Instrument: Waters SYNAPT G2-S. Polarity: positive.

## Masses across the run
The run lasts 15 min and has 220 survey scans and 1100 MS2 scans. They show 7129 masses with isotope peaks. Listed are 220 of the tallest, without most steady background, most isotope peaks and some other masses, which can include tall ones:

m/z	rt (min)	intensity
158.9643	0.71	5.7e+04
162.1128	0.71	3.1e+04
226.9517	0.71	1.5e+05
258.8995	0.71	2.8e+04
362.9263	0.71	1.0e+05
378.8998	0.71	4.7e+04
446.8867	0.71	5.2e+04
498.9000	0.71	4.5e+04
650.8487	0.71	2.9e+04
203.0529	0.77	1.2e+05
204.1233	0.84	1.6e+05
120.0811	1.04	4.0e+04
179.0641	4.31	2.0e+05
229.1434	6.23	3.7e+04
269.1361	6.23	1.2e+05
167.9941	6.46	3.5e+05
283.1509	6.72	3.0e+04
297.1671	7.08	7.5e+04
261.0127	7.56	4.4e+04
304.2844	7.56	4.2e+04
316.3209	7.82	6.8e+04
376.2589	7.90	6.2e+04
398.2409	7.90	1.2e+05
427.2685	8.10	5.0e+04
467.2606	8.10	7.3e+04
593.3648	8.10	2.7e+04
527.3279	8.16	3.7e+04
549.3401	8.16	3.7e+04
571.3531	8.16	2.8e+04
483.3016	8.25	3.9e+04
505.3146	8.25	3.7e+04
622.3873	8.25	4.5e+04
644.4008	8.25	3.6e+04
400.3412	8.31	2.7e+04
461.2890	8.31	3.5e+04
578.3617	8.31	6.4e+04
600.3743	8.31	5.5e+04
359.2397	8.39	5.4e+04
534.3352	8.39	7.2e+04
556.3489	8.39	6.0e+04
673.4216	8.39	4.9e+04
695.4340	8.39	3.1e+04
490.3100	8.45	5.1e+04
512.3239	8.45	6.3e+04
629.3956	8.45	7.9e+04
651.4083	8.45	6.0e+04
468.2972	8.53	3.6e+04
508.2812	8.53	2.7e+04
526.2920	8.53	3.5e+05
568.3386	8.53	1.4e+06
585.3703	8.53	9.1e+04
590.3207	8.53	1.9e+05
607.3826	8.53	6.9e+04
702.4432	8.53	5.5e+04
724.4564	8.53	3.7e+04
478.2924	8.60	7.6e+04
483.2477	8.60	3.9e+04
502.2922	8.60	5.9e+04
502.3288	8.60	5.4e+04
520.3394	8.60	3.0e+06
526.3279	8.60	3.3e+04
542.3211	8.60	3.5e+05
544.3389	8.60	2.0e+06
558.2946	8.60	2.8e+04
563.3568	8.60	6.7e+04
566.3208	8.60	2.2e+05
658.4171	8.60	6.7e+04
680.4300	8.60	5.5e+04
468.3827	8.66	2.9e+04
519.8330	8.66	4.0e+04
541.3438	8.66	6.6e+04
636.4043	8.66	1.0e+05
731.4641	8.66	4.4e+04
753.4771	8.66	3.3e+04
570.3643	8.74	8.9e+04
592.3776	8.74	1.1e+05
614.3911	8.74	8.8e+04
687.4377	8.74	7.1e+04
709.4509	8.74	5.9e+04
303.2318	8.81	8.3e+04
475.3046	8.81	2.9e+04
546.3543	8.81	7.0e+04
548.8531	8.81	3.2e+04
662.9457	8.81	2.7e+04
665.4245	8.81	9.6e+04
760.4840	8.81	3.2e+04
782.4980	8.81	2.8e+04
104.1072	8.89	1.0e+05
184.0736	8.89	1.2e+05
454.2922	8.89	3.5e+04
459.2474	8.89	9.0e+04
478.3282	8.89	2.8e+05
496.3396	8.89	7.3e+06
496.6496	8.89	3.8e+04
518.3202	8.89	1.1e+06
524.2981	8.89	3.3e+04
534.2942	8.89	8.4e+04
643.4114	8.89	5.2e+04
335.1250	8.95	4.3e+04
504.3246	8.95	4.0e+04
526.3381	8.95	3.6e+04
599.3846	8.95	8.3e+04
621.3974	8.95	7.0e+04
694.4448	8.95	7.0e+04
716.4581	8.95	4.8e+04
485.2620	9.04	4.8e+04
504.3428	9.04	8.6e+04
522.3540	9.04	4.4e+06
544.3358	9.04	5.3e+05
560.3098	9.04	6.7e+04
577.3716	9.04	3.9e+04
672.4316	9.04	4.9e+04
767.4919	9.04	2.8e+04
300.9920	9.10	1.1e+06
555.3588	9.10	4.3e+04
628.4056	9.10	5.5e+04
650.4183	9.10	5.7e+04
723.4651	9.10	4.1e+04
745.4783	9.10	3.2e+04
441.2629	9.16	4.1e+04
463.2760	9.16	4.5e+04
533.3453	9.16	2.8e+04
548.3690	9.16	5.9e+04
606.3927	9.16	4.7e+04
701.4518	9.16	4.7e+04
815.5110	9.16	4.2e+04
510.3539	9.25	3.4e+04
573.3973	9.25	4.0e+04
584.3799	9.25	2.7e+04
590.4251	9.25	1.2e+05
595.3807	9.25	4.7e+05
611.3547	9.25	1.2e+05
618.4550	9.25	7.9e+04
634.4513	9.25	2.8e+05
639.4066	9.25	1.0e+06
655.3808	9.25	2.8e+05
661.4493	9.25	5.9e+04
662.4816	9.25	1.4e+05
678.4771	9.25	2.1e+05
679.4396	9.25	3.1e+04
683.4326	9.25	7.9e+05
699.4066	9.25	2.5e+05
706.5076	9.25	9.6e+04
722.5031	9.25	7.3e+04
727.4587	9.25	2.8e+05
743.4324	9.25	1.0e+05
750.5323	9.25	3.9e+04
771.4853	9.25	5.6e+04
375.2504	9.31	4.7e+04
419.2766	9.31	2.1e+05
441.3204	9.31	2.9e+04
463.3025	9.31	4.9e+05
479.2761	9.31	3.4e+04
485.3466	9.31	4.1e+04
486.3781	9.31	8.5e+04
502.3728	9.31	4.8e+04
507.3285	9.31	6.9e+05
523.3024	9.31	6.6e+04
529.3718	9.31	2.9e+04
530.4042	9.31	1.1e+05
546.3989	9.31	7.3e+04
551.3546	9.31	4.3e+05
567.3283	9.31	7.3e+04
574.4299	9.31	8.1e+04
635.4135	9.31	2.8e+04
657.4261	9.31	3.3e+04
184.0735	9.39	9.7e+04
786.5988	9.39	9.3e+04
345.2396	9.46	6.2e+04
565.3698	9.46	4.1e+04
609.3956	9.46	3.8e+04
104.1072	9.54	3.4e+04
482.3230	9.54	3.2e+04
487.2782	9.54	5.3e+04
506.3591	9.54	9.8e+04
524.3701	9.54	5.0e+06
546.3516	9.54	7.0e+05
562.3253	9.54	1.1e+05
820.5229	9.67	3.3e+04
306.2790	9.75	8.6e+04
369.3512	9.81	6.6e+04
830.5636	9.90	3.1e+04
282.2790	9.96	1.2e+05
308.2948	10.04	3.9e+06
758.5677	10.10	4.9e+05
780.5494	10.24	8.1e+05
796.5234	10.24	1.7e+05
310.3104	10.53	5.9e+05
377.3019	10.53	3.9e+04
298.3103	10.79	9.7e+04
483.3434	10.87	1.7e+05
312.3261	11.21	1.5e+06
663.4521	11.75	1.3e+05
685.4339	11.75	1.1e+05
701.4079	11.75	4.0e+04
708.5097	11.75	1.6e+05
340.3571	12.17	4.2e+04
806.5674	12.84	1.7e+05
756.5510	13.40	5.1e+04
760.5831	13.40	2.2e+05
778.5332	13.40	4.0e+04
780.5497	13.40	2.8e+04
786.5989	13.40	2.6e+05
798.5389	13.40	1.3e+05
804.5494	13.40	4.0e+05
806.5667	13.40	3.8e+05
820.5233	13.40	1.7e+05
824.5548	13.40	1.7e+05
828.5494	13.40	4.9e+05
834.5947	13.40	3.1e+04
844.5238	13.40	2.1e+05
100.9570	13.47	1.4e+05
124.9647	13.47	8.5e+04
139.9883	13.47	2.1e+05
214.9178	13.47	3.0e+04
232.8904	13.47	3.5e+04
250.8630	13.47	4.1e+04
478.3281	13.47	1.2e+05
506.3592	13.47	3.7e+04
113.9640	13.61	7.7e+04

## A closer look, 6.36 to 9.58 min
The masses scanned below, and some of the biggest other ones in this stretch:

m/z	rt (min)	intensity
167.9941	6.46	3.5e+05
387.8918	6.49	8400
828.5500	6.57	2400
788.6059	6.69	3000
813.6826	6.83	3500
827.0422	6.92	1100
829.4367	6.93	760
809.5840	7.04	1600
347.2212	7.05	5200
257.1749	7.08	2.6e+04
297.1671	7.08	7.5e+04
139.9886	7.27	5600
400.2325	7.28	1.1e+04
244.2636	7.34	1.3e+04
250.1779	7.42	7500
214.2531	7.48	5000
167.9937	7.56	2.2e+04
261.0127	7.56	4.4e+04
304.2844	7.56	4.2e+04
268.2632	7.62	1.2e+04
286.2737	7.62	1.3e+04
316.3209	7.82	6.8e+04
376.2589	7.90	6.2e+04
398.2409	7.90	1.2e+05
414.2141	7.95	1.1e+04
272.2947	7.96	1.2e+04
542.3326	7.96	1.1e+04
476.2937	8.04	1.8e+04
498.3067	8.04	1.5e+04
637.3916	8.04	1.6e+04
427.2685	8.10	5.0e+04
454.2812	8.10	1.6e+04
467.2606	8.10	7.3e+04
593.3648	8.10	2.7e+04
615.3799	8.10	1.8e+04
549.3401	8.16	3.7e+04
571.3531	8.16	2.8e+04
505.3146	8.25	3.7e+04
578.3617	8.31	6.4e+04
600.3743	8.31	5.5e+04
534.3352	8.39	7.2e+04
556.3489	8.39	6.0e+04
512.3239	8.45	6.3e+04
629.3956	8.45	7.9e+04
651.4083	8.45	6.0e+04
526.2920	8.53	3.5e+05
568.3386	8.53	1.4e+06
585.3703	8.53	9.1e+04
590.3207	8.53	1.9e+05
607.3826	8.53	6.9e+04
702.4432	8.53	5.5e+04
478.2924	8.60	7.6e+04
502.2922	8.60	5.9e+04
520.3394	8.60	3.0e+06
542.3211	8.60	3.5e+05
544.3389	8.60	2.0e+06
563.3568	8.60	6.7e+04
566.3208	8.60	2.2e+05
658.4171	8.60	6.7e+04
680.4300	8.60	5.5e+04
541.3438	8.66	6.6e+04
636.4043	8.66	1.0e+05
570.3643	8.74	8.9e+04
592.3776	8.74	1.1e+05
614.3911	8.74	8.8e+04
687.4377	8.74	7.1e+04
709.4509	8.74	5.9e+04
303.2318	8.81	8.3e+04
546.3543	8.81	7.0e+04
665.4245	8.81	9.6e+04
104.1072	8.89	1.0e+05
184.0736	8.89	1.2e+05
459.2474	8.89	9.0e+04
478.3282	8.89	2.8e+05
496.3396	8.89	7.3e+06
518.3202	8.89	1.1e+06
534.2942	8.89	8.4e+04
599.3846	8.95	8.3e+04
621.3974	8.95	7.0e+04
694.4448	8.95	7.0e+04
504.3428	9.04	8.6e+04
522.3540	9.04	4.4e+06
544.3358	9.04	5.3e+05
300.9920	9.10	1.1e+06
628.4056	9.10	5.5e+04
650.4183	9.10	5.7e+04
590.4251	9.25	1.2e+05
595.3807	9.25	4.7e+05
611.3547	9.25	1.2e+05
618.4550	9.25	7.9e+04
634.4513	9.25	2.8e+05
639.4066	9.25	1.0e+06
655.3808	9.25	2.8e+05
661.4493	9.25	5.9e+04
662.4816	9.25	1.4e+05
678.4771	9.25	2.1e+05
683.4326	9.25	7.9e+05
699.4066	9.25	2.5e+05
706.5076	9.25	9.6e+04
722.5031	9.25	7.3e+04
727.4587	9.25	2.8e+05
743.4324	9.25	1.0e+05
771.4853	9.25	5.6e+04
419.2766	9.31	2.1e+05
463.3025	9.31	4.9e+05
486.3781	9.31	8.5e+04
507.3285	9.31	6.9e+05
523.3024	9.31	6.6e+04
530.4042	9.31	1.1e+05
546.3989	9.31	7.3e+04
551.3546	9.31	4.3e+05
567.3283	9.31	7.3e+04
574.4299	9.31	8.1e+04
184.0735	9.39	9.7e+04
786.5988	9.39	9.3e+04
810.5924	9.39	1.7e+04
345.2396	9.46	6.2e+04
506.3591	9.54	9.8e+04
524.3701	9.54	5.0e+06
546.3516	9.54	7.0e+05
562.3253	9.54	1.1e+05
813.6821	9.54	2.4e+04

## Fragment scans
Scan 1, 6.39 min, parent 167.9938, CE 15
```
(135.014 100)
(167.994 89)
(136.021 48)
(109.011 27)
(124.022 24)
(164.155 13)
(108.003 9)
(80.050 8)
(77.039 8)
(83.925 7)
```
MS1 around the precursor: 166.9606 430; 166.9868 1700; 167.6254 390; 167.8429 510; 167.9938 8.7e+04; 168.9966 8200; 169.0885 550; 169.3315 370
C7H5NS2, [M+H]+: 2-Mercaptobenzothiazole or an isomer (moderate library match). S=c1[nH]c2ccccc2s1.
Peak formulas, by exact mass: 167.994 C7H6NS2+ (precursor); 136.021 C7H6NS+ loss of S; 135.014 C7H5NS+•; 124.022 C6H6NS+ loss of CS; 109.011 C6H5S+ loss of CHNS; 77.039 C6H5+ loss of CHNS2

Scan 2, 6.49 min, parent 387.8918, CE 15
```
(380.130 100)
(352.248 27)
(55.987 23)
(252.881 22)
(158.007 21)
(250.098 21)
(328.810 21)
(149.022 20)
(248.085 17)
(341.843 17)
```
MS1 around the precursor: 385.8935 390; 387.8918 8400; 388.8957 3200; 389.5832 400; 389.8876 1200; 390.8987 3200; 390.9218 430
Reads as inorganic or metal-containing ion. This scan alone may not settle the call. Estimated probability 0.77.

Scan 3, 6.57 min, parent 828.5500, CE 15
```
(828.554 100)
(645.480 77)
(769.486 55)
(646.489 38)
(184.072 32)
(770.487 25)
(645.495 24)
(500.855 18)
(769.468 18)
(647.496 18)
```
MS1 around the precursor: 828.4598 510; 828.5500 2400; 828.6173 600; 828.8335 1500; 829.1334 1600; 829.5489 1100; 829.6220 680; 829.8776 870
Ion formula probably C46H80NNaO8P+. The spectrum may be mixed.

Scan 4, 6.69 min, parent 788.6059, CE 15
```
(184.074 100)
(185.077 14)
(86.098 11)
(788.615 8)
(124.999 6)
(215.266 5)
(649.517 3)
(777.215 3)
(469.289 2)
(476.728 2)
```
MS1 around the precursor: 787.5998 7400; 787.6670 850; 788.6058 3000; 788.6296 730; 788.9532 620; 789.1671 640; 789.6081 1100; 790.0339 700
Ion formula probably C44H85NO8P+. The selected precursor is its M+2 isotope peak. Estimated probability 0.80. The spectrum may be mixed.

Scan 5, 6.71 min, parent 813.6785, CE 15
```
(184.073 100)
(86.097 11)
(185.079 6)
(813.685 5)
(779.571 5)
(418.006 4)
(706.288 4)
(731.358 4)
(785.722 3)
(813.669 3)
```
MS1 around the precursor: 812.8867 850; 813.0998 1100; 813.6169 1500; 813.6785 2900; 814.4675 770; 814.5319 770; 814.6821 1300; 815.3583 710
[M+H]+ of SM 42:2;O2, C47H93N2O6P. This scan alone may not settle the call. Estimated probability 0.93. The spectrum may be mixed.
Peak formulas, by exact mass: 813.685 C47H94N2O6P+ (precursor); 184.073 C5H15NO4P+; 86.097 C5H12N+

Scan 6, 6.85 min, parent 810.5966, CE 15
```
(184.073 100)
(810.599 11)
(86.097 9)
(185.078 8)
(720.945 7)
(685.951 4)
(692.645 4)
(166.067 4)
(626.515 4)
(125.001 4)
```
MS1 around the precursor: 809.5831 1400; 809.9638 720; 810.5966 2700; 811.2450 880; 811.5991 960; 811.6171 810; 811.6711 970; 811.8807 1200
Ion C46H85NO8P+, likely [M+H]+ of C46H84NO8P; structure open. Estimated probability 0.87. Likely class: Glycerophospholipids. This scan alone may not settle the call. The spectrum may be mixed.
Peak formulas, by exact mass: 810.599 C46H85NO8P+ (precursor); 184.073 C5H15NO4P+; 86.097 C5H12N+

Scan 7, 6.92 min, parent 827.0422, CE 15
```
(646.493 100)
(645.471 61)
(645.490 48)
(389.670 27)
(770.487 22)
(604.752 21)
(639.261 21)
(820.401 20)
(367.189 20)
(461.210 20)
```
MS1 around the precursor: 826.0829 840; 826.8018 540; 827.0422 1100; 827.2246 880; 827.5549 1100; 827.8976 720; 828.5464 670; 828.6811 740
No annotation. The spectrum may be mixed.

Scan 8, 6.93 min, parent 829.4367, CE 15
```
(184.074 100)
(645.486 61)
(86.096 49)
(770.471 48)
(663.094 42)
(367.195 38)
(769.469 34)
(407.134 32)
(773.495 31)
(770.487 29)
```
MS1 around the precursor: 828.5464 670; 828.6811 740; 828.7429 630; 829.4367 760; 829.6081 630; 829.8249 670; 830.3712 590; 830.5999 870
No confident match or formula. The spectrum may be mixed.

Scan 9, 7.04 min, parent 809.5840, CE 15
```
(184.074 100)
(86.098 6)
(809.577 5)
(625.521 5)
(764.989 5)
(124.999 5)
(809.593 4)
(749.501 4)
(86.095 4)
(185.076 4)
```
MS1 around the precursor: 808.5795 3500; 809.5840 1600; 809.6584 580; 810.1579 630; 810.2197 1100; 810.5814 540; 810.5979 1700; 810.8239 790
Ion formula probably C45H82N2O8P+. This scan alone may not settle the call. Estimated probability 0.66. The spectrum may be mixed.
Peak formulas, by exact mass: 809.577 C45H82N2O8P+ (precursor); 184.074 C5H15NO4P+

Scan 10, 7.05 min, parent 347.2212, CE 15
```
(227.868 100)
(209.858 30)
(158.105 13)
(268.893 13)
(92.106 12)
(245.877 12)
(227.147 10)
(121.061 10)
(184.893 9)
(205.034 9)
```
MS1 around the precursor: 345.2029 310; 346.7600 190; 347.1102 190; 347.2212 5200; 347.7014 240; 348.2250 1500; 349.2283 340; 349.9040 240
Ion formula probably C21H31O4+. Some main peaks are unassigned, so the spectrum may be mixed.

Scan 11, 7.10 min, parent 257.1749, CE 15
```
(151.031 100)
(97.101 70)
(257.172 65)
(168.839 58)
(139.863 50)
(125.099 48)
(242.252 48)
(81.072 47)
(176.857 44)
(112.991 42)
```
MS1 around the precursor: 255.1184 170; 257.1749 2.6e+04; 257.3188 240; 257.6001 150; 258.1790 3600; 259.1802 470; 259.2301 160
No confident match or formula.

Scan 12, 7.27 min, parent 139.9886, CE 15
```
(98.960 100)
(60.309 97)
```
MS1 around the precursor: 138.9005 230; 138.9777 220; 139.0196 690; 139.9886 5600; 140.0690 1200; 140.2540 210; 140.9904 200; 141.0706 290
Reads as inorganic or metal-containing ion. This scan alone may not settle the call. Estimated probability 0.77.

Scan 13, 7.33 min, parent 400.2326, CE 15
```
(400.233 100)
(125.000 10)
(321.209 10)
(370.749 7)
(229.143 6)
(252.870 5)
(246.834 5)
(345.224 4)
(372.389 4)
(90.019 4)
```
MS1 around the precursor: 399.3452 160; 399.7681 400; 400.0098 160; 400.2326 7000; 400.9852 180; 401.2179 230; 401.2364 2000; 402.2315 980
Unassigned.

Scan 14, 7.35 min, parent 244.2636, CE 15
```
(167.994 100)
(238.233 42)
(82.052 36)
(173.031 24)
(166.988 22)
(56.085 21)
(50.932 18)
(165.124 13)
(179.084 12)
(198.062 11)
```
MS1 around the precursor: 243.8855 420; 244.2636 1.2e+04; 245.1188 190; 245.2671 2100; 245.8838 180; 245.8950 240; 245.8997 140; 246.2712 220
Ion formula probably C15H34NO+. This scan alone may not settle the call. Some main peaks are unassigned, so the spectrum may be mixed.

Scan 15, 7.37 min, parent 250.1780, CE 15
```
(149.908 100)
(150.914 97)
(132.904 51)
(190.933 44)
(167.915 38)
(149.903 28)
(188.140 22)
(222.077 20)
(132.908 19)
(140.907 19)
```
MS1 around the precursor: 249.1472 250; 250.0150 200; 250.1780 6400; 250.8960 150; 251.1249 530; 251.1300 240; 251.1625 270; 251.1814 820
Not annotated.

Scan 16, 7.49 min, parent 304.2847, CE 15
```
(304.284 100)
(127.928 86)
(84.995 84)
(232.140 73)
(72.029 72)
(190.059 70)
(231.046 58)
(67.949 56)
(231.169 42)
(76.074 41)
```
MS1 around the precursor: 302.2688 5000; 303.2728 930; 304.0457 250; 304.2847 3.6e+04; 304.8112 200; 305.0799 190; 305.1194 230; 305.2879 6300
Composition C17H38NO3+; not identified further. This scan alone may not settle the call. Some main peaks are unassigned, so the spectrum may be mixed.

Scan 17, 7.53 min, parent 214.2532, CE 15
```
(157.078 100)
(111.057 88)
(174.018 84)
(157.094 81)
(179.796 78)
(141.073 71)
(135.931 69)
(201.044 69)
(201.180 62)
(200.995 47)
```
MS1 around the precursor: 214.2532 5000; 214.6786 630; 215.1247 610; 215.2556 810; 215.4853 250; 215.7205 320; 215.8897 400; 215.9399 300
Ion formula probably C14H32N+. This scan alone may not settle the call. Some main peaks are unassigned, so the spectrum may be mixed.

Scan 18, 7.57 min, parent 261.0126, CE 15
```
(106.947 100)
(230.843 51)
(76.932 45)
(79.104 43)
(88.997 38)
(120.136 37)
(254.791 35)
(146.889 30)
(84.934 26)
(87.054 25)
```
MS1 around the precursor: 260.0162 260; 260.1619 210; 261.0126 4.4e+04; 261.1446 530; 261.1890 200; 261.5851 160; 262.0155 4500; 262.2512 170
Unassigned.

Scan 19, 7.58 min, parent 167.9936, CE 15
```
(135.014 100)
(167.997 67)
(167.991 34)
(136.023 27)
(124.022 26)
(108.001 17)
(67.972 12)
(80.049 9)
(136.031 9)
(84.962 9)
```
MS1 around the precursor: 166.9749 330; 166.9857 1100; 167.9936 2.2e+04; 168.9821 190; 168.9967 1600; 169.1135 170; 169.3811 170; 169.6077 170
Tentatively 2-Mercaptobenzothiazole, Sc1nc2ccccc2s1 (C7H5NS2, [M+H]+). Estimated probability 0.58. Likely class: Benzothiazoles.
Possible structures for C7H5NS2 [M+H]+ (probability): 0.58 2-Mercaptobenzothiazole, Sc1nc2ccccc2s1; 0.42 other
Peak formulas, by exact mass: 136.023 C7H6NS+ loss of S; 135.014 C7H5NS+•; 124.022 C6H6NS+ loss of CS; 67.972 C3S+•

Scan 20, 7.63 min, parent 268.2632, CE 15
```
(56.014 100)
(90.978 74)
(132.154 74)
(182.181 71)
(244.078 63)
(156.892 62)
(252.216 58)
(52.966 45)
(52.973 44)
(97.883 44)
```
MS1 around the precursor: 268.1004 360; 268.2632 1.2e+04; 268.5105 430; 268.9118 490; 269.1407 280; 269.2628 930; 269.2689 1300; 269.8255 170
Ion formula probably C17H34NO+. Another ion of the same compound would help confirm this. Some main peaks are unassigned, so the spectrum may be mixed.

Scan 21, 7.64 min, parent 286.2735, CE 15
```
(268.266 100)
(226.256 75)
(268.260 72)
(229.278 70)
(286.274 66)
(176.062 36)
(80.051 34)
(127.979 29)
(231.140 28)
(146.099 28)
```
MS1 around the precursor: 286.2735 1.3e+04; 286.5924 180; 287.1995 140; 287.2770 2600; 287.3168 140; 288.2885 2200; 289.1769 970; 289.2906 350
Ion formula probably C17H36NO2+.

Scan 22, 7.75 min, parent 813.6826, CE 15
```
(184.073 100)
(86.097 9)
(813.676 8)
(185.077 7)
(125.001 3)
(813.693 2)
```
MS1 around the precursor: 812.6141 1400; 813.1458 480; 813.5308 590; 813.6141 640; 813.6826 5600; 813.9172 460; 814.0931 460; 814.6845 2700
[M+H]+ of SM 42:2;O2, C47H93N2O6P. Estimated probability 0.97.
Peak formulas, by exact mass: 813.693 C47H94N2O6P+ (precursor); 184.073 C5H15NO4P+; 86.097 C5H12N+

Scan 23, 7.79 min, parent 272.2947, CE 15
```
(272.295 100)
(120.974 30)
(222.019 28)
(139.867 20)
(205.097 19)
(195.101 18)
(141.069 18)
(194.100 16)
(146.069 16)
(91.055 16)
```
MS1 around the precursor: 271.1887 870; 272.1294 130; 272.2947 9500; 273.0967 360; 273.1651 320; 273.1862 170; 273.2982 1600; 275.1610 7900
Composition C17H38NO+; not identified further. This scan alone may not settle the call. Some main peaks are unassigned, so the spectrum may be mixed.

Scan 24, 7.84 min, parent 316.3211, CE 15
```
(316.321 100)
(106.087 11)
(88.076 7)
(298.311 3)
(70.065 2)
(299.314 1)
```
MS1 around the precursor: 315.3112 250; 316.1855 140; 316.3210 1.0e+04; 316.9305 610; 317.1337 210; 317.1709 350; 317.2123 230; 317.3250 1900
Composition C19H42NO2+; not identified further. This scan alone may not settle the call. Estimated probability 0.98.
Peak formulas, by exact mass: 316.321 C19H42NO2+ (precursor); 298.311 C19H40NO+ loss of H2O

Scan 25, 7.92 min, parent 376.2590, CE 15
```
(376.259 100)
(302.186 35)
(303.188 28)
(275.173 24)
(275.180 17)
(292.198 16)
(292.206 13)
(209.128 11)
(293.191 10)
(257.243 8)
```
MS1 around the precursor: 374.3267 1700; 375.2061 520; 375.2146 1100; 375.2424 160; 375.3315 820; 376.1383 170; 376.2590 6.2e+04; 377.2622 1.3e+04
Composition C21H34N3O3+; not identified further. This scan alone may not settle the call.

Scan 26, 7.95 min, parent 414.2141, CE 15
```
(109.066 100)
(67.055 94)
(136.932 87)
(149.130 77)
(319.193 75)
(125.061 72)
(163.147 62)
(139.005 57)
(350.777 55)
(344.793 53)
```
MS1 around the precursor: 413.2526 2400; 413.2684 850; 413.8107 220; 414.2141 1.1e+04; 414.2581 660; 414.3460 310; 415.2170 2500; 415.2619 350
Ion formula probably C21H33KN3O3+. Another ion of the same compound would help confirm this.

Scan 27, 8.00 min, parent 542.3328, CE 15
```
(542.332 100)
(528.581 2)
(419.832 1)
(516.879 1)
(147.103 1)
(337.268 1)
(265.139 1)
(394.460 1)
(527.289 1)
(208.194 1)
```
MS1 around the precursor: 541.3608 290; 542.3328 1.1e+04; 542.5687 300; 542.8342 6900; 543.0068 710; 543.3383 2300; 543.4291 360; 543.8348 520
Reads as multiply charged ion. Another ion of the same compound would help confirm this. Estimated probability 0.90.

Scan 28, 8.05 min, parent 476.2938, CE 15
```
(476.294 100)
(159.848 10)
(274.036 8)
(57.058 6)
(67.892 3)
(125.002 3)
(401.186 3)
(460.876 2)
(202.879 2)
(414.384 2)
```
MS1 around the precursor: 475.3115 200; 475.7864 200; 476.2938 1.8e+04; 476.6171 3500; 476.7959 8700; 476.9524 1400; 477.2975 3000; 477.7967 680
Reads as multiply charged ion. Another ion of the same compound would help confirm this. Estimated probability 0.90.

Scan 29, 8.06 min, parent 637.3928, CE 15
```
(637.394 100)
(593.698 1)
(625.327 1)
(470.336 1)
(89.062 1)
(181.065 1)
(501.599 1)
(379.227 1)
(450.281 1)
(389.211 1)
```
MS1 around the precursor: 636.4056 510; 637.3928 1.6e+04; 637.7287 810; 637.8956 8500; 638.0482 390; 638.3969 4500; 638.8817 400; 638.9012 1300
Reads as multiply charged ion. Another ion of the same compound would help confirm this. Estimated probability 0.90.

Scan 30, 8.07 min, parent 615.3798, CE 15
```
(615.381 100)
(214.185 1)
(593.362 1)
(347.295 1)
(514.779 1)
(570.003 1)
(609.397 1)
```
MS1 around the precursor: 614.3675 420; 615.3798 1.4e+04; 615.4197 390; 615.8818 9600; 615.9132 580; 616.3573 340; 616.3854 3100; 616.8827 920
Reads as multiply charged ion. Another ion of the same compound would help confirm this. Estimated probability 0.90.

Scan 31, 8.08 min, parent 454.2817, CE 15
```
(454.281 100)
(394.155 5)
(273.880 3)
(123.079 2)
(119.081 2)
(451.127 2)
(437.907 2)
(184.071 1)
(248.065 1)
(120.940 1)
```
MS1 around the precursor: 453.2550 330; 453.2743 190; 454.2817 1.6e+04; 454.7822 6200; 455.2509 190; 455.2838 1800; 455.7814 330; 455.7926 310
Unassigned.

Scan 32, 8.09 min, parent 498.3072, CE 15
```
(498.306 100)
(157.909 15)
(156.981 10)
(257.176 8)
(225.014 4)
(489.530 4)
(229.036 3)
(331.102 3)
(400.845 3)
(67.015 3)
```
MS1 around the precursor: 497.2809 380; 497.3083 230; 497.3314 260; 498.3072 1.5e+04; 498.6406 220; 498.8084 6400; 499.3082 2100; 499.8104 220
Reads as multiply charged ion. Another ion of the same compound would help confirm this. Estimated probability 0.90.

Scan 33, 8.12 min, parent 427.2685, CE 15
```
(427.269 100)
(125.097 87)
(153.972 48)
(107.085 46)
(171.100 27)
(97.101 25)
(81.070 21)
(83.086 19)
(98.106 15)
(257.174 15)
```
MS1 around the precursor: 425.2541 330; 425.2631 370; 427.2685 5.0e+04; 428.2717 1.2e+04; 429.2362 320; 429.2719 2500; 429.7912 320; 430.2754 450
No annotation.

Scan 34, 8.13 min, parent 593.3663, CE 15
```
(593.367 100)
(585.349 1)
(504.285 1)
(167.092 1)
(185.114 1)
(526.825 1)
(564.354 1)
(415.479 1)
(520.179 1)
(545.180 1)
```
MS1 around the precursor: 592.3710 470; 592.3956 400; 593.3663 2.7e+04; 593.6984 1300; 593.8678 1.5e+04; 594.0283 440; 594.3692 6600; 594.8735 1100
Reads as multiply charged ion. Another ion of the same compound would help confirm this. Estimated probability 0.90.

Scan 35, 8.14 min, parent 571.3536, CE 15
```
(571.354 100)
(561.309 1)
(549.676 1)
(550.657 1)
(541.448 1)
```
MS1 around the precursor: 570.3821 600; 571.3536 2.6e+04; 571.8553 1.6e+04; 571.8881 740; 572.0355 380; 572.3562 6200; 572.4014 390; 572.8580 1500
Reads as multiply charged ion. Another ion of the same compound would help confirm this. Estimated probability 0.90.

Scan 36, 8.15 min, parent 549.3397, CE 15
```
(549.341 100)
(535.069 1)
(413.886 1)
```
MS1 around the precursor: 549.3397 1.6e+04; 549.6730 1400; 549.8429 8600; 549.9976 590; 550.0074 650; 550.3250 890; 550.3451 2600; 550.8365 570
Reads as multiply charged ion. Another ion of the same compound would help confirm this. Estimated probability 0.90. The spectrum may be mixed.

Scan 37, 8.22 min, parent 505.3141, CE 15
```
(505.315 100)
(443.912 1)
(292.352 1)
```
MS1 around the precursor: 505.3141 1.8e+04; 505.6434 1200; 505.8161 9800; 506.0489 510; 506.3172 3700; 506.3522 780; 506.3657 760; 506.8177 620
Reads as multiply charged ion. Another ion of the same compound would help confirm this. Estimated probability 0.90.

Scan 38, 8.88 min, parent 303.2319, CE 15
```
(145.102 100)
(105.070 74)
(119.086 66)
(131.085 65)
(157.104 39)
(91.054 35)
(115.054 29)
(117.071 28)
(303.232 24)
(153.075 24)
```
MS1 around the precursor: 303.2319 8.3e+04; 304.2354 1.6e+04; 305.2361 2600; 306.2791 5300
Composition C20H31O2+; not identified further. Estimated probability 0.97.
Possible structures for C20H32O3 [M+H-H2O]+ (probability): 0.08 5,6-Dihydroxy-8Z,11Z,14Z-eicosatrienoic acid, 1,5-lactone, CCCCCC=CCC=CCC=CCC(O)C1CCCC(=O)O1; 0.92 other
Peak formulas, by exact mass: 303.232 C20H31O2+ (precursor); 145.102 C11H13+; 131.085 C10H11+; 119.086 C9H11+; 117.071 C9H9+; 115.054 C9H7+; 105.070 C8H9+; 91.054 C7H7+

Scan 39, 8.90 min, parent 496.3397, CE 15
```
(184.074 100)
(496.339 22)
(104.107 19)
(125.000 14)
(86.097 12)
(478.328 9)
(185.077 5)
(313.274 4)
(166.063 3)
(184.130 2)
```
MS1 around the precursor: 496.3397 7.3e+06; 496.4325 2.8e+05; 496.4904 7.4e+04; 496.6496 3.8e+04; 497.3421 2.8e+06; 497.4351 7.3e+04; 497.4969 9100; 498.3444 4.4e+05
lysophosphatidylcholine; LPC 16:0; C24H50NO7P; [M+H]+. Branching and the place of the chain on the backbone are not determined.
Peak formulas, by exact mass: 496.339 C24H51NO7P+ (precursor); 478.328 C24H49NO6P+ loss of H2O; 184.074 C5H15NO4P+; 125.000 C2H6O4P+; 104.107 C5H14NO+; 86.097 C5H12N+

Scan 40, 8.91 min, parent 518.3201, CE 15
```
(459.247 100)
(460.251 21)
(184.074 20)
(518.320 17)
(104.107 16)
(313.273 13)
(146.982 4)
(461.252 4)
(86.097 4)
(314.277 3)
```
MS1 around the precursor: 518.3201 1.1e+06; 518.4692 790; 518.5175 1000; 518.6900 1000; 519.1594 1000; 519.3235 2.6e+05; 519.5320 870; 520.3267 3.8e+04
Comes out with scan 39, and the two masses fit one molecule, C24H50NO7P, as [M+H]+ there and [M+Na]+ here. [M+Na]+ of LPC 16:0, C24H50NO7P. Estimated probability 0.96.
Peak formulas, by exact mass: 518.320 C24H50NNaO7P+ (precursor); 459.247 C21H41NaO7P+ loss of C3H9N; 313.273 C19H37O3+; 146.982 C2H5NaO4P+; 104.107 C5H14NO+

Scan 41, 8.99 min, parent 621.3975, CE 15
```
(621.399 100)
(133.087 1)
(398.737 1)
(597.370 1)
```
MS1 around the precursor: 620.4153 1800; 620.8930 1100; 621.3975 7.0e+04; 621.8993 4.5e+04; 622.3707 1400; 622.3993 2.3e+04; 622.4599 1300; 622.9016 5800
Reads as multiply charged ion. Another ion of the same compound would help confirm this. Estimated probability 0.90.

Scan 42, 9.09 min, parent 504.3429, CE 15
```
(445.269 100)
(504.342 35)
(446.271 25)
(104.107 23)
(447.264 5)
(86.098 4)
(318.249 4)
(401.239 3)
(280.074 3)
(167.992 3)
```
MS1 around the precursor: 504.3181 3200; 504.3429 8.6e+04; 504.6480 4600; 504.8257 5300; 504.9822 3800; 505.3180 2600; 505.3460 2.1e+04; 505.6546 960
Tentatively the lipid LPC O-16:0 (C24H52NO6P, [M+Na]+). This scan alone may not settle the call. Estimated probability 0.55.
Peak formulas, by exact mass: 504.342 C24H52NNaO6P+ (precursor); 445.269 C21H43NaO6P+ loss of C3H9N; 104.107 C5H14NO+

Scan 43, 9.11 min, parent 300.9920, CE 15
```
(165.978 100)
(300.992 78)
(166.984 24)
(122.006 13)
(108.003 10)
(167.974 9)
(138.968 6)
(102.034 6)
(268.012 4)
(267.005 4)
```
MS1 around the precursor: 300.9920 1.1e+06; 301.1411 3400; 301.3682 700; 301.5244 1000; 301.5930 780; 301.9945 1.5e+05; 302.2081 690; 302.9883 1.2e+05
Ion C14H9N2S3+, likely [M+H]+ of C14H8N2S3; structure open. Estimated probability 0.92.
Possible structures for C14H8N2S3 [M+H]+ (probability): 0.35 2-(1,3-benzothiazol-2-ylsulfanyl)-1,3-benzothiazole, c1ccc2sc(Sc3nc4ccccc4s3)nc2c1; 0.06 1-isothiocyanato-4-(4-isothiocyanatophenyl)sulfanylbenzene, S=C=Nc1ccc(Sc2ccc(N=C=S)cc2)cc1; 0.59 other
Peak formulas, by exact mass: 300.992 C14H9N2S3+ (precursor); 165.978 C7H4NS2+; 122.006 C6H4NS+; 108.003 C6H4S+•; 102.034 C7H4N+

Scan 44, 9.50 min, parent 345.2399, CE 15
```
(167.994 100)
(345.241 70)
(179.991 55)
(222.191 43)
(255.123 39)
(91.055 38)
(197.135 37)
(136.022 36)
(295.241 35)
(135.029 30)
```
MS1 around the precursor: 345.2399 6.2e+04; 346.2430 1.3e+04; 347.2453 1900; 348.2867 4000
No confident match or formula.

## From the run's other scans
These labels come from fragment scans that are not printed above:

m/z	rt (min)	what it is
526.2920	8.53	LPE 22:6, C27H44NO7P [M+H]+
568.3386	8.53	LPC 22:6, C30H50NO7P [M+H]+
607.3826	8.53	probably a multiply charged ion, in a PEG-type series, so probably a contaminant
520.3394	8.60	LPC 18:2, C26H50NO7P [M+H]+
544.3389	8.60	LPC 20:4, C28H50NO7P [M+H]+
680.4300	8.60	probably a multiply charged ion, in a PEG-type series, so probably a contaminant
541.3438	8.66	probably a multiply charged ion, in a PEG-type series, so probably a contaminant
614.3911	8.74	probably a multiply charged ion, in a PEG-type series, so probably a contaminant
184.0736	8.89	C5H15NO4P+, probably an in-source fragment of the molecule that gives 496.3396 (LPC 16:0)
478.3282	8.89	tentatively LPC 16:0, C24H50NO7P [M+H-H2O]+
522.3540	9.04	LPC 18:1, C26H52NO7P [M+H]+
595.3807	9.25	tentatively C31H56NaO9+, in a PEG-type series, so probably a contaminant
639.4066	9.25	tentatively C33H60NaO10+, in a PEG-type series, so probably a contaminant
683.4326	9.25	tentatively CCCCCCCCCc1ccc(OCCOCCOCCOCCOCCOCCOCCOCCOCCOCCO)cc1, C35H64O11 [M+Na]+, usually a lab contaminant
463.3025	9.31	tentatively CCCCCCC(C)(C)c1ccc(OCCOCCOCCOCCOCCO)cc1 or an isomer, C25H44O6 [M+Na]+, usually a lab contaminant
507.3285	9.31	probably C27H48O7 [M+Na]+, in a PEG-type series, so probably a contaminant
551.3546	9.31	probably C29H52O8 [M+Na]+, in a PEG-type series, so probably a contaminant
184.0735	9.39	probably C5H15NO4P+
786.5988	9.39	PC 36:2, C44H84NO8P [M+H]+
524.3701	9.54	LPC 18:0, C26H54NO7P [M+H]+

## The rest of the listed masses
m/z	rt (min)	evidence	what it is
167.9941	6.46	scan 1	tentatively 2-Mercaptobenzothiazole or an isomer, C7H5NS2 [M+H]+, usually a lab contaminant
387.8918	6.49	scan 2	probably an inorganic or metal-containing ion
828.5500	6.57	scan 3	tentatively C46H80NNaO8P+ (the spectrum may be mixed)
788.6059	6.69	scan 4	perhaps an isotope peak of C44H85NO8P+
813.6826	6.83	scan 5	likely SM 42:2;O2, C47H93N2O6P [M+H]+ (the spectrum may be mixed)
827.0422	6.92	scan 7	unlabelled
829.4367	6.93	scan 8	unlabelled
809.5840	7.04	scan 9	tentatively C45H82N2O8P+ (the spectrum may be mixed)
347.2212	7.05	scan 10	tentatively C21H31O4+ (the spectrum may be mixed)
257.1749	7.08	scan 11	unlabelled
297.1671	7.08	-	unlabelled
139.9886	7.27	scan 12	probably an inorganic or metal-containing ion
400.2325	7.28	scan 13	unlabelled
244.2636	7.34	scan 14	tentatively C15H34NO+ (the spectrum may be mixed)
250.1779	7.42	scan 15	unlabelled
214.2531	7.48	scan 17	tentatively C14H32N+ (the spectrum may be mixed)
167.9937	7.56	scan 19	tentatively 2-Mercaptobenzothiazole, C7H5NS2 [M+H]+, usually a lab contaminant
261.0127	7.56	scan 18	unlabelled
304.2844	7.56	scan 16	probably C17H38NO3+ (the spectrum may be mixed)
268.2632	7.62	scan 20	tentatively C17H34NO+ (the spectrum may be mixed)
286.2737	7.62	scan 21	tentatively C17H36NO2+
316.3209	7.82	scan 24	probably C19H42NO2+
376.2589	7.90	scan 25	probably C21H34N3O3+
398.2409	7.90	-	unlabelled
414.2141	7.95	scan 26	tentatively C21H33KN3O3+
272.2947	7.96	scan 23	probably C17H38NO+ (the spectrum may be mixed)
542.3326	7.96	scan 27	probably a multiply charged ion, in a PEG-type series, so probably a contaminant
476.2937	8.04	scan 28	probably a multiply charged ion, in a PEG-type series, so probably a contaminant
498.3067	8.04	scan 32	probably a multiply charged ion, in a PEG-type series, so probably a contaminant
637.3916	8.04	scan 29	probably a multiply charged ion, in a PEG-type series, so probably a contaminant
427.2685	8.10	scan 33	unlabelled
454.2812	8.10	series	probably a PEG-type polymer or detergent, one of a series 44.026 Da apart in neutral mass
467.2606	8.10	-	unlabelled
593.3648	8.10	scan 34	probably a multiply charged ion, in a PEG-type series, so probably a contaminant
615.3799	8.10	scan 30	probably a multiply charged ion, in a PEG-type series, so probably a contaminant
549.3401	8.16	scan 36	probably a multiply charged ion, in a PEG-type series, so probably a contaminant
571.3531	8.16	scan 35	probably a multiply charged ion, in a PEG-type series, so probably a contaminant
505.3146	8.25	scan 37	probably a multiply charged ion, in a PEG-type series, so probably a contaminant
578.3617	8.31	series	probably a PEG-type polymer or detergent, one of a series 44.026 Da apart in neutral mass
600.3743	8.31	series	probably a PEG-type polymer or detergent, one of a series 44.026 Da apart in neutral mass
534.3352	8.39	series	probably a PEG-type polymer or detergent, one of a series 44.026 Da apart in neutral mass
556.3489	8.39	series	probably a PEG-type polymer or detergent, one of a series 44.026 Da apart in neutral mass
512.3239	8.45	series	probably a PEG-type polymer or detergent, one of a series 44.026 Da apart in neutral mass
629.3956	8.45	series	probably a PEG-type polymer or detergent, one of a series 44.026 Da apart in neutral mass
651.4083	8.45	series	probably a PEG-type polymer or detergent, one of a series 44.026 Da apart in neutral mass
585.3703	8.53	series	probably a PEG-type polymer or detergent, one of a series 44.026 Da apart in neutral mass
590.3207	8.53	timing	probably [M+Na]+ of the molecule that gives 568.3386 (LPC 22:6)
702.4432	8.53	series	probably a PEG-type polymer or detergent, one of a series 44.026 Da apart in neutral mass
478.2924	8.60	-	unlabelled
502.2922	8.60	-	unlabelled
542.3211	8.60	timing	probably [M+Na]+ of the molecule that gives 520.3394 (LPC 18:2)
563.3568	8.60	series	probably a PEG-type polymer or detergent, one of a series 44.026 Da apart in neutral mass
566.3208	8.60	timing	probably [M+Na]+ of the molecule that gives 544.3389 (LPC 20:4)
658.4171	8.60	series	probably a PEG-type polymer or detergent, one of a series 44.026 Da apart in neutral mass
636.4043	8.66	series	probably a PEG-type polymer or detergent, one of a series 44.026 Da apart in neutral mass
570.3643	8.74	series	probably a PEG-type polymer or detergent, one of a series 44.026 Da apart in neutral mass
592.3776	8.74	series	probably a PEG-type polymer or detergent, one of a series 44.026 Da apart in neutral mass
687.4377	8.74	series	probably a PEG-type polymer or detergent, one of a series 44.026 Da apart in neutral mass
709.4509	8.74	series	probably a PEG-type polymer or detergent, one of a series 44.026 Da apart in neutral mass
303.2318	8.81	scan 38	C20H31O2+
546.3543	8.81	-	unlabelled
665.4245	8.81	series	probably a PEG-type polymer or detergent, one of a series 44.026 Da apart in neutral mass
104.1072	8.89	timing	probably an in-source fragment of the molecule that gives 496.3396 (LPC 16:0)
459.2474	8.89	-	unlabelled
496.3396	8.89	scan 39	LPC 16:0, C24H50NO7P [M+H]+
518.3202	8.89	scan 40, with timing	probably [M+Na]+ of the molecule that gives 496.3396 (LPC 16:0)
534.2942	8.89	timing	probably [M+K]+ of the molecule that gives 496.3396 (LPC 16:0)
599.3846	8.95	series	probably a PEG-type polymer or detergent, one of a series 44.026 Da apart in neutral mass
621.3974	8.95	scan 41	probably a multiply charged ion, in a PEG-type series, so probably a contaminant
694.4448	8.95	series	probably a PEG-type polymer or detergent, one of a series 44.026 Da apart in neutral mass
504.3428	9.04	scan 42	tentatively LPC O-16:0, C24H52NO6P [M+Na]+
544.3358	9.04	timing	probably [M+Na]+ of the molecule that gives 522.3540 (LPC 18:1)
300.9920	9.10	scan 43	probably C14H8N2S3 [M+H]+
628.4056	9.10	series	probably a PEG-type polymer or detergent, one of a series 44.026 Da apart in neutral mass
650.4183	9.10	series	probably a PEG-type polymer or detergent, one of a series 44.026 Da apart in neutral mass
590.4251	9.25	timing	probably [M+NH4]+ of the molecule that gives 595.3807 (tentatively C31H56O9), in a PEG-type series, so probably a contaminant
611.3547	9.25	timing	probably [M+K]+ of the molecule that gives 595.3807 (tentatively C31H56O9), in a PEG-type series, so probably a contaminant
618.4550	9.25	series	probably a PEG-type polymer or detergent, one of a series 44.026 Da apart in neutral mass
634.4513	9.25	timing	probably [M+NH4]+ of the molecule that gives 639.4066 (tentatively C33H60O10), in a PEG-type series, so probably a contaminant
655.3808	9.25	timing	probably [M+K]+ of the molecule that gives 639.4066 (tentatively C33H60O10), in a PEG-type series, so probably a contaminant
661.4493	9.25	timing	probably [M+H]+ of the molecule that gives 683.4326 (C35H64O11), usually a lab contaminant
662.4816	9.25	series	probably a PEG-type polymer or detergent, one of a series 44.026 Da apart in neutral mass
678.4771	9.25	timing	probably [M+NH4]+ of the molecule that gives 683.4326 (C35H64O11), usually a lab contaminant
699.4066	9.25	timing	probably [M+K]+ of the molecule that gives 683.4326 (C35H64O11), usually a lab contaminant
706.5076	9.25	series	probably a PEG-type polymer or detergent, one of a series 44.026 Da apart in neutral mass
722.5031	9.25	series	probably a PEG-type polymer or detergent, one of a series 44.026 Da apart in neutral mass
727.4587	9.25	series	probably a PEG-type polymer or detergent, one of a series 44.026 Da apart in neutral mass
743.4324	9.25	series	probably a PEG-type polymer or detergent, one of a series 44.026 Da apart in neutral mass
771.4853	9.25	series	probably a PEG-type polymer or detergent, one of a series 44.026 Da apart in neutral mass
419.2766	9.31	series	probably a PEG-type polymer or detergent, one of a series 44.026 Da apart in neutral mass
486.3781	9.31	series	probably a PEG-type polymer or detergent, one of a series 44.026 Da apart in neutral mass
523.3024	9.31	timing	probably [M+K]+ of the molecule that gives 507.3285 (C27H48O7), in a PEG-type series, so probably a contaminant
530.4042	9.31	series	probably a PEG-type polymer or detergent, one of a series 44.026 Da apart in neutral mass
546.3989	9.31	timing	probably [M+NH4]+ of the molecule that gives 551.3546 (C29H52O8), in a PEG-type series, so probably a contaminant
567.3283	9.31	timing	probably [M+K]+ of the molecule that gives 551.3546 (C29H52O8), in a PEG-type series, so probably a contaminant
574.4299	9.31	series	probably a PEG-type polymer or detergent, one of a series 44.026 Da apart in neutral mass
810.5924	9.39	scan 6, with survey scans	probably an isotope peak of 808.5818, and not the ion that its scan alone suggests
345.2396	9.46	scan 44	unlabelled
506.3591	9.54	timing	probably [M+H-H2O]+ of the molecule that gives 524.3701 (LPC 18:0)
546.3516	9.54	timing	probably [M+Na]+ of the molecule that gives 524.3701 (LPC 18:0)
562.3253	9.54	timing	probably [M+K]+ of the molecule that gives 524.3701 (LPC 18:0)
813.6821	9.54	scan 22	SM 42:2;O2, C47H93N2O6P [M+H]+

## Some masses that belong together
- At 8.53 min, 2 masses probably come from one molecule, LPC 22:6 (C30H50NO7P): 568.3386 [M+H]+ and 590.3207 [M+Na]+.
- At 8.60 min, 2 masses probably come from one molecule, LPC 18:2 (C26H50NO7P): 520.3394 [M+H]+ and 542.3211 [M+Na]+.
- At 8.60 min, 2 masses probably come from one molecule, LPC 20:4 (C28H50NO7P): 544.3389 [M+H]+ and 566.3208 [M+Na]+.
- At 8.89 min, 5 masses probably come from one molecule, LPC 16:0 (C24H50NO7P): 496.3396 [M+H]+, 518.3202 [M+Na]+, 534.2942 [M+K]+, 104.1072 fragment and 184.0736 fragment.
- At 9.04 min, 2 masses probably come from one molecule, LPC 18:1 (C26H52NO7P): 522.3540 [M+H]+ and 544.3358 [M+Na]+.
- At 9.25 min, 4 masses probably come from one molecule, tentatively CCCCCCCCCc1ccc(OCCOCCOCCOCCOCCOCCOCCOCCOCCOCCO)cc1 (C35H64O11), usually a lab contaminant: 683.4326 [M+Na]+, 661.4493 [M+H]+, 678.4771 [M+NH4]+ and 699.4066 [M+K]+.
- At 9.25 min, 3 masses probably come from one molecule, C33H60O10, in a PEG-type series, so probably a contaminant: 639.4066 [M+Na]+, 634.4513 [M+NH4]+ and 655.3808 [M+K]+.
- At 9.25 min, 3 masses probably come from one molecule, C31H56O9, in a PEG-type series, so probably a contaminant: 595.3807 [M+Na]+, 590.4251 [M+NH4]+ and 611.3547 [M+K]+.
- At 9.31 min, 2 masses probably come from one molecule, C27H48O7, in a PEG-type series, so probably a contaminant: 507.3285 [M+Na]+ and 523.3024 [M+K]+.
- At 9.31 min, 3 masses probably come from one molecule, C29H52O8, in a PEG-type series, so probably a contaminant: 551.3546 [M+Na]+, 546.3989 [M+NH4]+ and 567.3283 [M+K]+.
- At 9.54 min, 4 masses probably come from one molecule, LPC 18:0 (C26H54NO7P): 524.3701 [M+H]+, 546.3516 [M+Na]+, 562.3253 [M+K]+ and 506.3591 [M+H-H2O]+.